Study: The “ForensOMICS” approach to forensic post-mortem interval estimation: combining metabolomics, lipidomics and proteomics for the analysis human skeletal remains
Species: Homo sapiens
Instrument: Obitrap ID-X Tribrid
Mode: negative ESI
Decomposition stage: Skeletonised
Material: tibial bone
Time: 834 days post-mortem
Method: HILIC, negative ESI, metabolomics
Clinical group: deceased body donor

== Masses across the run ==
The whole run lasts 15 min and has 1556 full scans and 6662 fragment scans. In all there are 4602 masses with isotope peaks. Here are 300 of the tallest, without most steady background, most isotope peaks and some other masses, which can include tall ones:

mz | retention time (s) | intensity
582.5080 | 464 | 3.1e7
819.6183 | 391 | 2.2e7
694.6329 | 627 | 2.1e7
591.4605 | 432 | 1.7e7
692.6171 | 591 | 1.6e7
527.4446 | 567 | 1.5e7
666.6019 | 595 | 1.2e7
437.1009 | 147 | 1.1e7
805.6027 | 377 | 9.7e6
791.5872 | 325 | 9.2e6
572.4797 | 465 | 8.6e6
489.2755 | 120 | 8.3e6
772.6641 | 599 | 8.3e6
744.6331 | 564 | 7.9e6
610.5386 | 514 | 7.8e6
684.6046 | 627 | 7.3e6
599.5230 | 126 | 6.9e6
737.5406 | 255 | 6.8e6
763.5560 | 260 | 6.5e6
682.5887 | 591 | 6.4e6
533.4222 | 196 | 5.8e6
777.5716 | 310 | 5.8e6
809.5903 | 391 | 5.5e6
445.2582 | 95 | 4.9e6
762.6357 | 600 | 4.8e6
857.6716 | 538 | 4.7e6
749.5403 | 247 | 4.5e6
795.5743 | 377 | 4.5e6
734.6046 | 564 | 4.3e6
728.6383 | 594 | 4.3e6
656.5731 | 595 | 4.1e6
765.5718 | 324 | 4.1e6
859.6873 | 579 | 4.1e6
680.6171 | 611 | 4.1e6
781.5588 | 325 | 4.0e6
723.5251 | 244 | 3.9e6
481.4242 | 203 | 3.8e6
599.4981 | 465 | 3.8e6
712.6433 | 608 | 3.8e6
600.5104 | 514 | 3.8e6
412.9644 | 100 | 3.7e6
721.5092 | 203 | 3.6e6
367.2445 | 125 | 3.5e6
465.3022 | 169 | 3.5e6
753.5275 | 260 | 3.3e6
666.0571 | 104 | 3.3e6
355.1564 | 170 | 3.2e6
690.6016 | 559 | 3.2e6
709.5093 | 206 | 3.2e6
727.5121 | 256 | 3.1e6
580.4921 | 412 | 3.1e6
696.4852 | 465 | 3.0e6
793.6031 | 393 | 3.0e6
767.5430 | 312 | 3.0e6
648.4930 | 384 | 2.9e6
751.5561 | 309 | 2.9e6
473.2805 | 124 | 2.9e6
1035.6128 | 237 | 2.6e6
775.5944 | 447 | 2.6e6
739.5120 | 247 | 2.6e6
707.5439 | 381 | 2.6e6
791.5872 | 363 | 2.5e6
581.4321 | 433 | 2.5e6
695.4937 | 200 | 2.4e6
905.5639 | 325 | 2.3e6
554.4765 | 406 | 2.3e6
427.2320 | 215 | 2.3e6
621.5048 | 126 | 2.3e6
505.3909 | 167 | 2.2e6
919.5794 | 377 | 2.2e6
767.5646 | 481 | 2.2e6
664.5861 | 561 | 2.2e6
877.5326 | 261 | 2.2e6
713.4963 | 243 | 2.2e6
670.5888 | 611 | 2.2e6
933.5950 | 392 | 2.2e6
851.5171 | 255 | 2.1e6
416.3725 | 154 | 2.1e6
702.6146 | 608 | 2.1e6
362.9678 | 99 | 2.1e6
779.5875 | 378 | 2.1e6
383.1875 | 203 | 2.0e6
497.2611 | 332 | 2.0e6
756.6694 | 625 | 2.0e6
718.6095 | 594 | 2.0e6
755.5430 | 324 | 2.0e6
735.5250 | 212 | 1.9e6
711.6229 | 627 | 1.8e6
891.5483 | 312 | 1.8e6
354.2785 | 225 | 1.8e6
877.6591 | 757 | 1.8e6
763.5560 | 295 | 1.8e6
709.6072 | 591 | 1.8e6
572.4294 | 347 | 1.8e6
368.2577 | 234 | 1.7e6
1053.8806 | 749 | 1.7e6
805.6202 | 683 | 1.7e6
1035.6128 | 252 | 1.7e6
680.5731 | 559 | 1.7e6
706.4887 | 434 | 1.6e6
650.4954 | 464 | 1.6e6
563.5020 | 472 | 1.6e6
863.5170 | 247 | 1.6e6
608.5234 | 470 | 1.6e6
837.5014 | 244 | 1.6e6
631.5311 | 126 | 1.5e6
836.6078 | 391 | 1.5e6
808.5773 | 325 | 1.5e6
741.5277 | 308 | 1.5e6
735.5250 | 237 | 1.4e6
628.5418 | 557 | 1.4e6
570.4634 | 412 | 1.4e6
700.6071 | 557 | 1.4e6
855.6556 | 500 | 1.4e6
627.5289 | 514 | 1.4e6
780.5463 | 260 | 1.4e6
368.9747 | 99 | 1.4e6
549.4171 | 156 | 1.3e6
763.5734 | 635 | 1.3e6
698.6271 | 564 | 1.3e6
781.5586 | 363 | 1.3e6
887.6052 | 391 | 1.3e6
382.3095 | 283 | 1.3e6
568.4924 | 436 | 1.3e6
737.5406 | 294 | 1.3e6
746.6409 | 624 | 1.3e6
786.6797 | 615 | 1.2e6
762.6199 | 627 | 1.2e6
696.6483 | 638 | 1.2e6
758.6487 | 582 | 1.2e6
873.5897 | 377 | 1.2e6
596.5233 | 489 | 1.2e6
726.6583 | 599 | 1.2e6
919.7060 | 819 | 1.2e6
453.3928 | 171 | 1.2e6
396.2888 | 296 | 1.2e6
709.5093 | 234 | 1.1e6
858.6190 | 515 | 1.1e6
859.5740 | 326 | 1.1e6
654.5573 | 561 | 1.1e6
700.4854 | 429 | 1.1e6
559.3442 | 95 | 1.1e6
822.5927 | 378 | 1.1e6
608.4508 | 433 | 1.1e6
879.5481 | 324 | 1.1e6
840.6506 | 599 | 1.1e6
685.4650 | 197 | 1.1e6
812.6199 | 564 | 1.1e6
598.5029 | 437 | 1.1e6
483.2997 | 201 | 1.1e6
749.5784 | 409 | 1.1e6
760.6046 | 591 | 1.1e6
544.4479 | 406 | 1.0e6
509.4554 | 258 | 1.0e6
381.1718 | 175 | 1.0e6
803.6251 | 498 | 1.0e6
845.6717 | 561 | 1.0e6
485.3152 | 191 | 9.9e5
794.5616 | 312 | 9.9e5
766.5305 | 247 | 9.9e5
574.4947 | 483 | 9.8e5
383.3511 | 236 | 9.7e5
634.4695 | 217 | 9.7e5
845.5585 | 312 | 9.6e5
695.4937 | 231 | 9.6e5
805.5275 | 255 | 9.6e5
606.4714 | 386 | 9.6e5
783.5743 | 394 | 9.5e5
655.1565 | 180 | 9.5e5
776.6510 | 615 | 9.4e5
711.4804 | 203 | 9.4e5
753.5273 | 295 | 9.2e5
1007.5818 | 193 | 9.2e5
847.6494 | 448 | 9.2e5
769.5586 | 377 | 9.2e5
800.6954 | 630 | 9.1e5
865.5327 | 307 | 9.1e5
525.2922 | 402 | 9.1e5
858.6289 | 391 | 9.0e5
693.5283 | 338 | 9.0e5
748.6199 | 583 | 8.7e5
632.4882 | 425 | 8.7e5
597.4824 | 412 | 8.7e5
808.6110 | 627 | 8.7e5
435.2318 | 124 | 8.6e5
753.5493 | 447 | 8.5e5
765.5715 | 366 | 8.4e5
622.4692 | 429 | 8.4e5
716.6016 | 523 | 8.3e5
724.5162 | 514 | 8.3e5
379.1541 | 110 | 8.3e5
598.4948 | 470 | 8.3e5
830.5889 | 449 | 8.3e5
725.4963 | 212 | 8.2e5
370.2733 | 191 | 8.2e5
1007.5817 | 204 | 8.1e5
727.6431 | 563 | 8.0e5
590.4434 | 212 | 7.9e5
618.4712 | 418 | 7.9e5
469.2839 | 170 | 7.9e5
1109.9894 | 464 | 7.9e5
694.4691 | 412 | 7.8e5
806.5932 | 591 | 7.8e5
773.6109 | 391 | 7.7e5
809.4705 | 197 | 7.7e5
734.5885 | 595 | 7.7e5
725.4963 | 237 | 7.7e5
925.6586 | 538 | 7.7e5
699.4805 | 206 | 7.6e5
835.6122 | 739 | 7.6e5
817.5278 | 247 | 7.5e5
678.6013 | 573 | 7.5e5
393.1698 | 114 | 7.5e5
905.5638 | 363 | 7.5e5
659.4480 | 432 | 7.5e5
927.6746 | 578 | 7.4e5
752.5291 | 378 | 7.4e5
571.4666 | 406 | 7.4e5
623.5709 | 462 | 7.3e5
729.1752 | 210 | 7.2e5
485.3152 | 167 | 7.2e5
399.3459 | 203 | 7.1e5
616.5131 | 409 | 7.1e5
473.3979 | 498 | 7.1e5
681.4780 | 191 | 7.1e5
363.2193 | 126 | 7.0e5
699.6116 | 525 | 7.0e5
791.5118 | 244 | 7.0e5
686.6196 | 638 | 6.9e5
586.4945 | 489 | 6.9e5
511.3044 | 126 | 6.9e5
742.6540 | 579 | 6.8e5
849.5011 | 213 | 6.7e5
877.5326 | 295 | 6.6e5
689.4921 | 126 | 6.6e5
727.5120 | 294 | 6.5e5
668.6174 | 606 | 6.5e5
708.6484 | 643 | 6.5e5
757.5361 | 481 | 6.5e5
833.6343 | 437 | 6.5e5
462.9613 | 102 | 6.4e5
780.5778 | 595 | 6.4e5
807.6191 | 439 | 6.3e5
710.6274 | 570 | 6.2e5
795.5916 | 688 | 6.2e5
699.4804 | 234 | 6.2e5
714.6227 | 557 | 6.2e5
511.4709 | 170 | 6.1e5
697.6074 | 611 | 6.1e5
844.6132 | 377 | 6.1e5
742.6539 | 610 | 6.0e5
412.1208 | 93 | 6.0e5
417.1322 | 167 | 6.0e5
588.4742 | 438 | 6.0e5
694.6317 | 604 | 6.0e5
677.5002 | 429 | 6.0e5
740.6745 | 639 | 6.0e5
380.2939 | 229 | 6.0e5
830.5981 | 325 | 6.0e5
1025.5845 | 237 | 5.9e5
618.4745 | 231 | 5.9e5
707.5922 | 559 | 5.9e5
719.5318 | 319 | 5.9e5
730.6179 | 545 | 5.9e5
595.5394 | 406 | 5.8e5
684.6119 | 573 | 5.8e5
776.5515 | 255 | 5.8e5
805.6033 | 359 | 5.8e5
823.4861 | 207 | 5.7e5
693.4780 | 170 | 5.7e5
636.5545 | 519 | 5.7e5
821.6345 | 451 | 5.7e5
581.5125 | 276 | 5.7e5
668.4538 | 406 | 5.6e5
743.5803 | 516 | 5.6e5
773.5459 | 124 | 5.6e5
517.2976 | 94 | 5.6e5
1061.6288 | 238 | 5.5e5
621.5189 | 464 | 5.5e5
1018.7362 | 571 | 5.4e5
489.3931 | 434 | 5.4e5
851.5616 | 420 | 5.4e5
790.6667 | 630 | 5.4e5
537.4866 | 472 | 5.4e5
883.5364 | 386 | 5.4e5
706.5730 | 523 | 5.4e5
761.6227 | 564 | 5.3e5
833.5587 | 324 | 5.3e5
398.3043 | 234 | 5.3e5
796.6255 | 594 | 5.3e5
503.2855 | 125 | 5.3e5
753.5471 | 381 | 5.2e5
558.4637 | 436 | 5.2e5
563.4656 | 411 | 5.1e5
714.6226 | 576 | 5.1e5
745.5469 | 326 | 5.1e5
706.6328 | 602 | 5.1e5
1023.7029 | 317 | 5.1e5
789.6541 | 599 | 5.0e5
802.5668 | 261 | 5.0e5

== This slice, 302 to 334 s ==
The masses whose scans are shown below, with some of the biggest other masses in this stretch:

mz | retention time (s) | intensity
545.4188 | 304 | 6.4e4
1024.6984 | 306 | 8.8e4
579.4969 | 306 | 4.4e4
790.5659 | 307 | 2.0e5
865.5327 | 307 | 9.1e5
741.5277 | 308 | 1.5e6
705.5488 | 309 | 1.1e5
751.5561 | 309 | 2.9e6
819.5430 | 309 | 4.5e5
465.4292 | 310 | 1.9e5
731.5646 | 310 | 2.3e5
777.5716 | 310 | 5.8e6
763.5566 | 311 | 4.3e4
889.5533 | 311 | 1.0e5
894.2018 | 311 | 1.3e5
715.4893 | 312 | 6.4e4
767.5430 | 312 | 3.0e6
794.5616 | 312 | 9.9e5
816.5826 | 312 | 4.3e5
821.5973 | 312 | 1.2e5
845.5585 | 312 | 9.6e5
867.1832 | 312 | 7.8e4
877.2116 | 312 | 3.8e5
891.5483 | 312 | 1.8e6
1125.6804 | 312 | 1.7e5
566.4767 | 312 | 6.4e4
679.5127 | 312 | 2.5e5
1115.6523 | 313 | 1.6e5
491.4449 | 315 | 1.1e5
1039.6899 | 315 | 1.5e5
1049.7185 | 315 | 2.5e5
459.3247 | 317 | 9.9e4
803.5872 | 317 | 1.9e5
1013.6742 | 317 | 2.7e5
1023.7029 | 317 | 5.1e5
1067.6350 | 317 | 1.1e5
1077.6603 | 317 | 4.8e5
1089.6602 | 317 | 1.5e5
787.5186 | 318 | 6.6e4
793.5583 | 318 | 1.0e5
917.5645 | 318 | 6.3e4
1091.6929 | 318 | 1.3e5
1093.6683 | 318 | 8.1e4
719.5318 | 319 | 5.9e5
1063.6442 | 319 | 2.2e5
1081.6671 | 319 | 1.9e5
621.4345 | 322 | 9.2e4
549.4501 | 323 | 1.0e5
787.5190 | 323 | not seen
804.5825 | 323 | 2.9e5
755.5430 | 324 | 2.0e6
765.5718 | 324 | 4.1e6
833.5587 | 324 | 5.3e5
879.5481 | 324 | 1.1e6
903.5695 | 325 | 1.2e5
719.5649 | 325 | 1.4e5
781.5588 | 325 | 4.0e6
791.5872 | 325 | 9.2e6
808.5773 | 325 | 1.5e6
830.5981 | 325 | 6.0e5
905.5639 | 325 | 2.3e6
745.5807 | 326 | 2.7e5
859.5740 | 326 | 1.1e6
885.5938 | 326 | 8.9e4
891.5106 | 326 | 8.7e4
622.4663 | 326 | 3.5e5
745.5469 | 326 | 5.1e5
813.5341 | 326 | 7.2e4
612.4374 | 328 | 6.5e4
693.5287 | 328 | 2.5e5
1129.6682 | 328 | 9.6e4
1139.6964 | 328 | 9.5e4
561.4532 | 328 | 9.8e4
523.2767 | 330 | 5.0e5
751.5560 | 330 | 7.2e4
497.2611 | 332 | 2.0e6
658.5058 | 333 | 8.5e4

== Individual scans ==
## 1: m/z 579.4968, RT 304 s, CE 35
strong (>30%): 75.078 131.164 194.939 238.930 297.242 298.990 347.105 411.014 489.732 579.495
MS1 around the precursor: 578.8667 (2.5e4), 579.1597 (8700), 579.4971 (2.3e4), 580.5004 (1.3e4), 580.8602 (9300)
Best ion formula, uncertain: C36H67O5-. A better scan would help confirm this. Much of the strong signal is not assigned to this ion. The spectrum may be mixed.

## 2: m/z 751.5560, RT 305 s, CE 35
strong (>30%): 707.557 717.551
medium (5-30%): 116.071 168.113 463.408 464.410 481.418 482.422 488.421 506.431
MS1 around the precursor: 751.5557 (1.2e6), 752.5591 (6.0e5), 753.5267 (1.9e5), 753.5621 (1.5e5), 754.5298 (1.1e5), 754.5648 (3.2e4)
Tentative formulas, best first: C41H75N4O8- 0.09.

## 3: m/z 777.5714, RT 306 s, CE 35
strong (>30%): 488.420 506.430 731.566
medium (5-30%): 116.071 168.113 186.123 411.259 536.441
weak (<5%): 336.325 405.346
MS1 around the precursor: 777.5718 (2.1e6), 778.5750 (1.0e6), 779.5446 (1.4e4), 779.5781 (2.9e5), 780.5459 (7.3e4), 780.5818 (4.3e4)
Neutral losses: CH2O2 to 731.566.

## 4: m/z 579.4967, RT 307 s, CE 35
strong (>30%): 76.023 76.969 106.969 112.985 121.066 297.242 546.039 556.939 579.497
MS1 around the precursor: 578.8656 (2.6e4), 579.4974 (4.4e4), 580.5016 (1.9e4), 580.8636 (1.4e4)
The ion is C36H67O5-. A better scan would help confirm this. Much of the strong signal is not assigned to this ion.

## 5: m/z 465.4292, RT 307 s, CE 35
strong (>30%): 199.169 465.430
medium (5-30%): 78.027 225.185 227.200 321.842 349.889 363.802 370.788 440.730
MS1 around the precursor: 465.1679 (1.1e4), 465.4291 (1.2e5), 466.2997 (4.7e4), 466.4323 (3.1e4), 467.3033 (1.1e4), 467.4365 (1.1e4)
Ion C30H57O3-, likely [M-H]- of C30H58O3; structure open. A better scan would help confirm this.
Annotated peaks:
- m/z 199.169 C12H23O2-
- m/z 225.185 C14H25O2-
- m/z 227.200 C14H27O2-
- m/z 465.430 C30H57O3- (precursor)
Ranked candidates for C30H58O3 [M-H]-:
- 16-hydroxyhexadecyl (Z)-tetradec-9-enoate, CCCCC=CCCCCCCCC(=O)OCCCCCCCCCCCCCCCCO 0.14
- [(Z,12R)-12-hydroxyoctadec-9-enyl] dodecanoate, CCCCCCCCCCCC(=O)OCCCCCCCCC=CCC(O)CCCCCC 0.09
- tetradecanoyl hexadecanoate, CCCCCCCCCCCCCCCC(=O)OC(=O)CCCCCCCCCCCCC 0.04
- CCCCCCCCCCCCCCCC(O)C(C=O)C(=O)CCCCCCCCCCC (in silico) 0.03
- not listed 0.70

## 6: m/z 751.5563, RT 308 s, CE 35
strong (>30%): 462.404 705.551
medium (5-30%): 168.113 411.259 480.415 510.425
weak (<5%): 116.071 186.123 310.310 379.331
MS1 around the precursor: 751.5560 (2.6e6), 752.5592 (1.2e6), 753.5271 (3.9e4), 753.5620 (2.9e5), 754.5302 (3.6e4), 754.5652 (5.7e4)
Best ion formula, uncertain: C41H75N4O8-.
Annotated peaks:
- m/z 116.071 C5H10NO2-
- m/z 168.113 C8H14N3O-
- m/z 186.123 C8H16N3O2-
- m/z 310.310 C20H40NO-
- m/z 411.259 C20H35N4O5-
- m/z 462.404 C28H52N3O2-
- m/z 705.551 C40H73N4O6-

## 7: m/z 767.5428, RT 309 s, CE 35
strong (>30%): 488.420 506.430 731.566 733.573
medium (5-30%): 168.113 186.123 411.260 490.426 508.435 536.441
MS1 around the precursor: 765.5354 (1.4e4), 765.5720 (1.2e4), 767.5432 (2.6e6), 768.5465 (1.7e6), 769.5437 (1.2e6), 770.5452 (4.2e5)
Neutral losses: HCl to 731.566.

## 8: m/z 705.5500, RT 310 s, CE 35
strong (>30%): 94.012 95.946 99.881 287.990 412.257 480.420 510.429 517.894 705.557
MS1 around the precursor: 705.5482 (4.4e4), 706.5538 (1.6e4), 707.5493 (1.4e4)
Appears at about the same time as scan 6, and together they fit one molecule, C40H74N4O6, as [M+HCOO]- there and [M-H]- here. So this ion is probably C40H73N4O6-.

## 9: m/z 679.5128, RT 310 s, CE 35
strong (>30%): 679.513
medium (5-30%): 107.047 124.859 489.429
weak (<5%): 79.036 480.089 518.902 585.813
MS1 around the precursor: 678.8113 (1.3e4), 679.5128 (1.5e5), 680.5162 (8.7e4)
The ion is C40H71O8-. A better scan would help confirm this.

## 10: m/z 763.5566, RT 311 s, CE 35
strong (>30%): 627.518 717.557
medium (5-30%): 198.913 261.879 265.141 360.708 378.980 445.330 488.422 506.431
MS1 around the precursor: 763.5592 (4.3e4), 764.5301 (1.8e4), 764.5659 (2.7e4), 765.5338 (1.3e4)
Best ion formula, uncertain: C40H80N2O9P-.

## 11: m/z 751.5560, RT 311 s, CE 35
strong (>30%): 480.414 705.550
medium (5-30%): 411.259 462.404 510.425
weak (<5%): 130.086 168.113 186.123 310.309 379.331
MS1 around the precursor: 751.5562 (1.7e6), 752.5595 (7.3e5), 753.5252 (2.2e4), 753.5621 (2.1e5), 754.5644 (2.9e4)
Best ion formula, uncertain: C41H75N4O8-.
Annotated peaks:
- m/z 168.113 C8H14N3O-
- m/z 411.259 C20H35N4O5-
- m/z 462.404 C28H52N3O2-
- m/z 480.414 C28H54N3O3-
- m/z 705.550 C40H73N4O6-

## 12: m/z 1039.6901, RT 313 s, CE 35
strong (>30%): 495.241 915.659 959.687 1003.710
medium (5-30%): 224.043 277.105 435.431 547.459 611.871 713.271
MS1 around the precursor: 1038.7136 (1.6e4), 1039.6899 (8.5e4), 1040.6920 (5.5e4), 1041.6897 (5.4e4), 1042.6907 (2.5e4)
Neutral losses: HCl to 1003.710.

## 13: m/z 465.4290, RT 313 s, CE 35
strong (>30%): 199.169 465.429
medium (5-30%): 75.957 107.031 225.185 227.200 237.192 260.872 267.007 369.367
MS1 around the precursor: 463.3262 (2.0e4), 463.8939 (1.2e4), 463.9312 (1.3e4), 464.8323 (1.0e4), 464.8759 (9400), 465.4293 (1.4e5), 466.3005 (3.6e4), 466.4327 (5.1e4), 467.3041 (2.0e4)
The ion is C30H57O3-. A better scan would help confirm this.

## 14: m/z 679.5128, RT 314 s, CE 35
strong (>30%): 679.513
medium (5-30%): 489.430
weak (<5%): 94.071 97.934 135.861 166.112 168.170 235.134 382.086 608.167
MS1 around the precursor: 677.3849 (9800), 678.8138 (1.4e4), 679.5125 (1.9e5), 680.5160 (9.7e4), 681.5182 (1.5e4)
The ion is C40H71O8-. A better scan would help confirm this.

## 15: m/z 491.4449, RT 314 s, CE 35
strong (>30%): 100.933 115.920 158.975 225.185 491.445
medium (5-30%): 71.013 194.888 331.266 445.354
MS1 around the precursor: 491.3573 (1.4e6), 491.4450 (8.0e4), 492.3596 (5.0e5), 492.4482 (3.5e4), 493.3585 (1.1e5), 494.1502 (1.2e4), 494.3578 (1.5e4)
Best ion formula, uncertain: C32H59O3-. Much of the strong signal is not assigned to this ion. The spectrum may be mixed.

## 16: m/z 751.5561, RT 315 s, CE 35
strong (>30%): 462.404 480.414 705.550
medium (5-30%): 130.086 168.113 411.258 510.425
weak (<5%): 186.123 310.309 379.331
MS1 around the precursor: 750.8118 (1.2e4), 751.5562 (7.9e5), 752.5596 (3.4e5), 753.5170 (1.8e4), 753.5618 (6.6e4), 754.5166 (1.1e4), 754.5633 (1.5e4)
Best ion formula, uncertain: C41H75N4O8-.
Annotated peaks:
- m/z 130.086 C6H12NO2-
- m/z 168.113 C8H14N3O-
- m/z 186.123 C8H16N3O2-
- m/z 411.258 C20H35N4O5-
- m/z 462.404 C28H52N3O2-
- m/z 480.414 C28H54N3O3-
- m/z 705.550 C40H73N4O6-

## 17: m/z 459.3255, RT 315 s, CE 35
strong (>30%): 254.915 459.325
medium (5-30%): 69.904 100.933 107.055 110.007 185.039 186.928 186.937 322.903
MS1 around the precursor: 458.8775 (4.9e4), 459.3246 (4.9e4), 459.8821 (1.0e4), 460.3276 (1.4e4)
Best ion formula, uncertain: C32H43O2-. This ion alone may not settle the call. Much of the strong signal is not assigned to this ion. The spectrum may be mixed.

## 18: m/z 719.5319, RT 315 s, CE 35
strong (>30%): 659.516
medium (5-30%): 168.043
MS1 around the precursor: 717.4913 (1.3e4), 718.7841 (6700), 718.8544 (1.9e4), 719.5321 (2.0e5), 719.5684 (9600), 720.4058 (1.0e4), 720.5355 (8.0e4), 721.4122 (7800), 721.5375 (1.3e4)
Best ion formula, uncertain: C38H76N2O8P-. A better scan would help confirm this.

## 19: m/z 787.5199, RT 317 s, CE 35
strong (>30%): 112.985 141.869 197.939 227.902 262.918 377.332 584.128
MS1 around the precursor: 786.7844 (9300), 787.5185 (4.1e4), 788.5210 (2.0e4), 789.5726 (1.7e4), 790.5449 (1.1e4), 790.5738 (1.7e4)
Best ion formula, uncertain: C39H77N2NaO10P-. This ion alone may not settle the call. Much of the strong signal is not assigned to this ion.

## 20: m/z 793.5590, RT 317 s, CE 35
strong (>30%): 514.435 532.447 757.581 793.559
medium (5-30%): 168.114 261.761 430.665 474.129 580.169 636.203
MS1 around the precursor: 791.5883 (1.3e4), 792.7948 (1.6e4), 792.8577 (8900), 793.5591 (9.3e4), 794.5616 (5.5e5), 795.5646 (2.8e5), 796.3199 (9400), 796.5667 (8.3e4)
Neutral losses: HCl to 757.581.

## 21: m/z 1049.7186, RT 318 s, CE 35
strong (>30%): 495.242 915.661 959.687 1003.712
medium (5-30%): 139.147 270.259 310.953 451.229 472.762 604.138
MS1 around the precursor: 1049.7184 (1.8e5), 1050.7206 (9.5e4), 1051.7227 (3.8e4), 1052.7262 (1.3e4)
Neutral losses: CH2O2 to 1003.712.

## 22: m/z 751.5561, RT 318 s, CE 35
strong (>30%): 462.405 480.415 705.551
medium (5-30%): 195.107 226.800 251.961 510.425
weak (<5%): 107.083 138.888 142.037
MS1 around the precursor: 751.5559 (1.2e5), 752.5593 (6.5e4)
Best ion formula, uncertain: C41H75N4O8-.
Annotated peaks:
- m/z 462.405 C28H52N3O2-
- m/z 705.551 C40H73N4O6-

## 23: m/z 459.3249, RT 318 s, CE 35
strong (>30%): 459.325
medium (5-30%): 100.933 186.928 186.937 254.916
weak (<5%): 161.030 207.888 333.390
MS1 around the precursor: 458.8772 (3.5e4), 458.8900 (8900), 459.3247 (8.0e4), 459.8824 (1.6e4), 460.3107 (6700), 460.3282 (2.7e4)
Best ion formula, uncertain: C32H43O2-. This ion alone may not settle the call.

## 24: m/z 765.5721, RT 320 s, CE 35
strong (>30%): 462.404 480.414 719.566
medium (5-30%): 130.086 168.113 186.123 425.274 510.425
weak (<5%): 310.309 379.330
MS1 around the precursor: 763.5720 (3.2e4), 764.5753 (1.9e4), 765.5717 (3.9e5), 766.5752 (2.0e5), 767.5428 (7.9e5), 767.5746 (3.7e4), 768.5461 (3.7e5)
Best ion formula, uncertain: C42H77N4O8-.
Annotated peaks:
- m/z 130.086 C6H12NO2-
- m/z 168.113 C8H14N3O-
- m/z 186.123 C8H16N3O2-
- m/z 310.309 C20H40NO-
- m/z 425.274 C21H37N4O5-
- m/z 462.404 C28H52N3O2-
- m/z 480.414 C28H54N3O3-
- m/z 719.566 C41H75N4O6-

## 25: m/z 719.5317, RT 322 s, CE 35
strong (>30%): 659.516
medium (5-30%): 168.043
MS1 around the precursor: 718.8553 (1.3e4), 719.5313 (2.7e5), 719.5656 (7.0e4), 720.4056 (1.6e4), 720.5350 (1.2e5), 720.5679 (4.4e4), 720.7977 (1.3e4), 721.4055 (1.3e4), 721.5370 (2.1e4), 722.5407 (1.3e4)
Level 3: SM 32:1;O2 | C37H75N2O6P | [M+HCOO]-. Sum composition; the individual chains are not resolved.

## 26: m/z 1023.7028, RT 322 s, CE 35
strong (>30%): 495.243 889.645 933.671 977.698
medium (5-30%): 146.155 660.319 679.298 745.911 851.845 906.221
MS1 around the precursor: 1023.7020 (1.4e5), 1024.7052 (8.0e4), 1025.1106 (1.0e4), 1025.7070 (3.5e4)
Neutral losses: CH2O2 to 977.698.

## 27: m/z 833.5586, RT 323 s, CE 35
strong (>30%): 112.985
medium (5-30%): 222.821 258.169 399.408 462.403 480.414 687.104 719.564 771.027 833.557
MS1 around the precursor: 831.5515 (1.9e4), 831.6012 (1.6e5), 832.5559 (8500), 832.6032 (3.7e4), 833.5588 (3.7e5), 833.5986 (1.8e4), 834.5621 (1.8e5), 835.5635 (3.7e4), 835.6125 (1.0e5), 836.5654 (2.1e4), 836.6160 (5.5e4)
Comes out with scan 24, and the two masses fit one molecule, C41H76N4O6, as [M+HCOO]- there and [M+HCOO+HCOONa]- here. That would make the ion C43H78N4NaO10-.
Annotated peaks:
- m/z 112.985 C2H2NaO4-
- m/z 399.408 C23H51N4O-
- m/z 833.557 C43H78N4NaO10- (precursor)

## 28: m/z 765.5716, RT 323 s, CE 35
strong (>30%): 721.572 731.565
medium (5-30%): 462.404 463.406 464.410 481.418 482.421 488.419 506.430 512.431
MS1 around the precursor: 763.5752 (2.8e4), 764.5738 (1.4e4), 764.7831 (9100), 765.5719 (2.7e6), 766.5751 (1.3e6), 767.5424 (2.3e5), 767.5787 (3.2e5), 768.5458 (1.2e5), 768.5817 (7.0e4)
Best ion formula, uncertain: C42H77N4O8-. A better scan would help confirm this.

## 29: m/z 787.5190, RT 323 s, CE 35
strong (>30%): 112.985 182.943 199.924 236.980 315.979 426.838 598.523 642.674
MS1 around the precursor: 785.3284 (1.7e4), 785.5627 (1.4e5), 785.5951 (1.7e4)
Best ion formula, uncertain: C39H77N2NaO10P-. This ion alone may not settle the call.

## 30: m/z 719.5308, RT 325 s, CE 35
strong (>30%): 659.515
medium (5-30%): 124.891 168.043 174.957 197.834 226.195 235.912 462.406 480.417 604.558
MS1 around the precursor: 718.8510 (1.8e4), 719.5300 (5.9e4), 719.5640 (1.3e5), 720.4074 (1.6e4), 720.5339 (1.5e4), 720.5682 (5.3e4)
Best ion formula, uncertain: C38H76N2O8P-. A better scan would help confirm this. The spectrum may be mixed.

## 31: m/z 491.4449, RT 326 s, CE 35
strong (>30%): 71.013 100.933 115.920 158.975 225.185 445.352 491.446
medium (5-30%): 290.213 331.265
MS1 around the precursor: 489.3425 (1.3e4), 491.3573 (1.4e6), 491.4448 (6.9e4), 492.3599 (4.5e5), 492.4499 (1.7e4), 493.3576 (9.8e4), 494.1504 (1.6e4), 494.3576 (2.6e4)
Best ion formula, uncertain: C32H59O3-. Much of the strong signal is not assigned to this ion. The spectrum may be mixed.

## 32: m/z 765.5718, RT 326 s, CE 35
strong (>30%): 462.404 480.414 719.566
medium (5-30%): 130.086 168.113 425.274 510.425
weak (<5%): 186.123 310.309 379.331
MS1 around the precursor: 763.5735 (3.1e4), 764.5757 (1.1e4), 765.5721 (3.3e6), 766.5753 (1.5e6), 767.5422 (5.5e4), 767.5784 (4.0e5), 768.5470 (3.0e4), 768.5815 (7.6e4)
Best ion formula, uncertain: C42H77N4O8-.
Annotated peaks:
- m/z 130.086 C6H12NO2-
- m/z 168.113 C8H14N3O-
- m/z 186.123 C8H16N3O2-
- m/z 310.309 C20H40NO-
- m/z 425.274 C21H37N4O5-
- m/z 462.404 C28H52N3O2-
- m/z 480.414 C28H54N3O3-
- m/z 719.566 C41H75N4O6-

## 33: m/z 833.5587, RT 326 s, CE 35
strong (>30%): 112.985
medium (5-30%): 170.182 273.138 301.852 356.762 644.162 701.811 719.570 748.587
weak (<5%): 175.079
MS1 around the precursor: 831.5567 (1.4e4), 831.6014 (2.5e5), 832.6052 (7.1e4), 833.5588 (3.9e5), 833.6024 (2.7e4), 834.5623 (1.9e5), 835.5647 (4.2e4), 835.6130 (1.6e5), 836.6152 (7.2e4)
Comes out with scan 24, and the two masses fit one molecule, C41H76N4O6, as [M+HCOO]- there and [M+HCOO+HCOONa]- here. That would make the ion C43H78N4NaO10-.
Annotated peaks:
- m/z 112.985 C2H2NaO4-

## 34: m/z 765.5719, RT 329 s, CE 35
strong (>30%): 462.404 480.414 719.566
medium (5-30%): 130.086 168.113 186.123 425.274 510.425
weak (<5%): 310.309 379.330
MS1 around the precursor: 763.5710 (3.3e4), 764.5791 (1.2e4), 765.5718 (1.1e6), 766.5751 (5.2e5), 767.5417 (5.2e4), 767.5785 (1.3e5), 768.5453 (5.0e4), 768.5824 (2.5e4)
Best ion formula, uncertain: C42H77N4O8-.
Annotated peaks:
- m/z 130.086 C6H12NO2-
- m/z 168.113 C8H14N3O-
- m/z 186.123 C8H16N3O2-
- m/z 310.309 C20H40NO-
- m/z 425.274 C21H37N4O5-
- m/z 462.404 C28H52N3O2-
- m/z 480.414 C28H54N3O3-
- m/z 719.566 C41H75N4O6-

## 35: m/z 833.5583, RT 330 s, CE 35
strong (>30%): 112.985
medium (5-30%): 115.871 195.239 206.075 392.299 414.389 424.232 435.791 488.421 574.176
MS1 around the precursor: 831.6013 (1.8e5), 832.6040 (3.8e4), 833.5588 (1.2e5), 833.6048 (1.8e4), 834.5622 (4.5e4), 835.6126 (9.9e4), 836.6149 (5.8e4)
Elutes with scan 24, and the two masses fit one molecule, C41H76N4O6, as [M+HCOO]- there and [M+HCOO+HCOONa]- here. That would make the ion C43H78N4NaO10-.
Annotated peaks:
- m/z 112.985 C2H2NaO4-
- m/z 206.075 C4H13N3NaO5-
- m/z 392.299 C20H42NO6-

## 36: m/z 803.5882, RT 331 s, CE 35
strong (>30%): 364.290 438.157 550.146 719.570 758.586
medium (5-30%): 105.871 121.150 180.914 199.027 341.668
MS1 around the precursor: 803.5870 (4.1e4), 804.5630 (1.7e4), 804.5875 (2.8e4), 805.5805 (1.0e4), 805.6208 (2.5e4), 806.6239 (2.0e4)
Best ion formula, uncertain: C48H81O9-. The selected precursor is its M+2 isotope peak.

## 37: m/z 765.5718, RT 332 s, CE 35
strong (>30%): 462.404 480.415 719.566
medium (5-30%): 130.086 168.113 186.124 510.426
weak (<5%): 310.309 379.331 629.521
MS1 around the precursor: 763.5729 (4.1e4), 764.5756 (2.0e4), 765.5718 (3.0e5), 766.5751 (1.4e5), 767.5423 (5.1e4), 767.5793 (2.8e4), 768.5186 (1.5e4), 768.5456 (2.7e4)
Best ion formula, uncertain: C42H77N4O8-.
Annotated peaks:
- m/z 130.086 C6H12NO2-
- m/z 168.113 C8H14N3O-
- m/z 186.124 C8H16N3O2-
- m/z 310.309 C20H40NO-
- m/z 462.404 C28H52N3O2-
- m/z 719.566 C41H75N4O6-

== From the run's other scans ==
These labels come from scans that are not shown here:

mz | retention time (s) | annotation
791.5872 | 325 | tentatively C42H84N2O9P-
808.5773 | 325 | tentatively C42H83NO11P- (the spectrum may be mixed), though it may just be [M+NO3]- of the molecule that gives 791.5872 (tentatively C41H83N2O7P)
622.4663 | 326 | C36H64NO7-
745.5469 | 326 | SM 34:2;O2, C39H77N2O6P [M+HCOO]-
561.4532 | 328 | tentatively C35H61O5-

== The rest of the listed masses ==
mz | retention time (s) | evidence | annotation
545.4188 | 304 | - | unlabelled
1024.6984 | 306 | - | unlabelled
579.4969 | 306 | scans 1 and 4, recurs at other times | tentatively C36H67O5- (the spectrum may be mixed) (perhaps background, or a peak's tail)
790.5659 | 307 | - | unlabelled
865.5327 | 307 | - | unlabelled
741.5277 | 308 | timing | probably [M+Cl]- of the molecule that gives 751.5561 (tentatively C40H74N4O6)
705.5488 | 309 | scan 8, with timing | probably [M-H]- of the molecule that gives 751.5561 (tentatively C40H74N4O6)
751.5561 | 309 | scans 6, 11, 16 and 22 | tentatively C41H75N4O8-, which with 705.5488, 741.5277 and 819.5430 fits [M+HCOO]- of C40H74N4O6
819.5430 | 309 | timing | probably [M+HCOO+HCOONa]- of the molecule that gives 751.5561 (tentatively C40H74N4O6)
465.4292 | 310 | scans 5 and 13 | probably C30H58O3 [M-H]-
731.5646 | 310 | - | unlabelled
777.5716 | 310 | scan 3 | unlabelled
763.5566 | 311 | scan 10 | tentatively C40H80N2O9P-
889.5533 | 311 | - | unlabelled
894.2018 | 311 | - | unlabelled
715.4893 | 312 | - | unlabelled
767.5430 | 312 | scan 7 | unlabelled
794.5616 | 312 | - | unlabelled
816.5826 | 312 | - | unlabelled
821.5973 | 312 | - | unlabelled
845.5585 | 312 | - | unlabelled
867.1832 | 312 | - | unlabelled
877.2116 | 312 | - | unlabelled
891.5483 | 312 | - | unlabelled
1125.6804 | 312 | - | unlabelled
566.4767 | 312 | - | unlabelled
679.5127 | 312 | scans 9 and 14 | probably C40H71O8-
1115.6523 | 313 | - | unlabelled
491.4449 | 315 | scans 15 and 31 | tentatively C32H59O3- (the spectrum may be mixed)
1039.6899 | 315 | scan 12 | unlabelled
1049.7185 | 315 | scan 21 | unlabelled
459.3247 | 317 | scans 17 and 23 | tentatively C32H43O2- (the spectrum may be mixed)
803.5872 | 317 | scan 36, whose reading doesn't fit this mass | unlabelled
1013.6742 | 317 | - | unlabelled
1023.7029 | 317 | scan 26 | unlabelled
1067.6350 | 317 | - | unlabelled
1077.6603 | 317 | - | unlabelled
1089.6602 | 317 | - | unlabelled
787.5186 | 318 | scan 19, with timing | probably [M+HCOO+HCOONa]- of the molecule that gives 719.5318 (SM 32:1;O2)
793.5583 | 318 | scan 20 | unlabelled
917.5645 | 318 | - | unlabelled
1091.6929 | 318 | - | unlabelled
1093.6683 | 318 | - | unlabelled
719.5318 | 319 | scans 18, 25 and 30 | SM 32:1;O2, C37H75N2O6P [M+HCOO]-
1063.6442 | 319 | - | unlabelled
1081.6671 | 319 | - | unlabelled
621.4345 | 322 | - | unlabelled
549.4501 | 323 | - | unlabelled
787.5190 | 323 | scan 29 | tentatively C39H77N2NaO10P- (not in the survey scan, so doubtful)
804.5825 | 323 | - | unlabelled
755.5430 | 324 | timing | probably [M+Cl]- of the molecule that gives 765.5718 (tentatively C41H76N4O6)
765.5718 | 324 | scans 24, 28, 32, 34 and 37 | tentatively C42H77N4O8-, which with 719.5649, 755.5430 and 833.5587 fits [M+HCOO]- of C41H76N4O6
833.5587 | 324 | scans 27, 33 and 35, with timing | probably [M+HCOO+HCOONa]- of the molecule that gives 765.5718 (tentatively C41H76N4O6)
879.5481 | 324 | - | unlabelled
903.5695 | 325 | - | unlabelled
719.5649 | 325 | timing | probably [M-H]- of the molecule that gives 765.5718 (tentatively C41H76N4O6)
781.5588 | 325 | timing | probably [M+Cl]- of the molecule that gives 791.5872 (tentatively C41H83N2O7P)
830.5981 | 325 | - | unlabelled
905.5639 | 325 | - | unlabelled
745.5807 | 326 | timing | probably [M-H]- of the molecule that gives 791.5872 (tentatively C41H83N2O7P)
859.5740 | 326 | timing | probably [M+HCOO+HCOONa]- of the molecule that gives 791.5872 (tentatively C41H83N2O7P)
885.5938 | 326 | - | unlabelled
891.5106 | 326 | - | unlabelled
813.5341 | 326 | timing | probably [M+HCOO+HCOONa]- of the molecule that gives 745.5469 (SM 34:2;O2)
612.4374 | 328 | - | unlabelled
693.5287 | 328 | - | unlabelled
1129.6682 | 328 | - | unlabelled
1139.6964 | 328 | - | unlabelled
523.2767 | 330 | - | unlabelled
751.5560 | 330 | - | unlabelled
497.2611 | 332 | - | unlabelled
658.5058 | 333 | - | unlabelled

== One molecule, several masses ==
- At 309 s, 4 masses probably come from one molecule, C40H74N4O6: 751.5561 [M+HCOO]-, 705.5488 [M-H]-, 741.5277 [M+Cl]- and 819.5430 [M+HCOO+HCOONa]-.
- At 319 s, 2 masses probably come from one molecule, SM 32:1;O2 (C37H75N2O6P): 719.5318 [M+HCOO]- and 787.5186 [M+HCOO+HCOONa]-.
- At 324 s, 4 masses probably come from one molecule, C41H76N4O6: 765.5718 [M+HCOO]-, 719.5649 [M-H]-, 755.5430 [M+Cl]- and 833.5587 [M+HCOO+HCOONa]-.
- At 325 s, 4 masses probably come from one molecule, C41H83N2O7P: 791.5872 [M+HCOO]-, 745.5807 [M-H]-, 781.5588 [M+Cl]- and 859.5740 [M+HCOO+HCOONa]-.
- At 326 s, 2 masses probably come from one molecule, SM 34:2;O2 (C39H77N2O6P): 745.5469 [M+HCOO]- and 813.5341 [M+HCOO+HCOONa]-.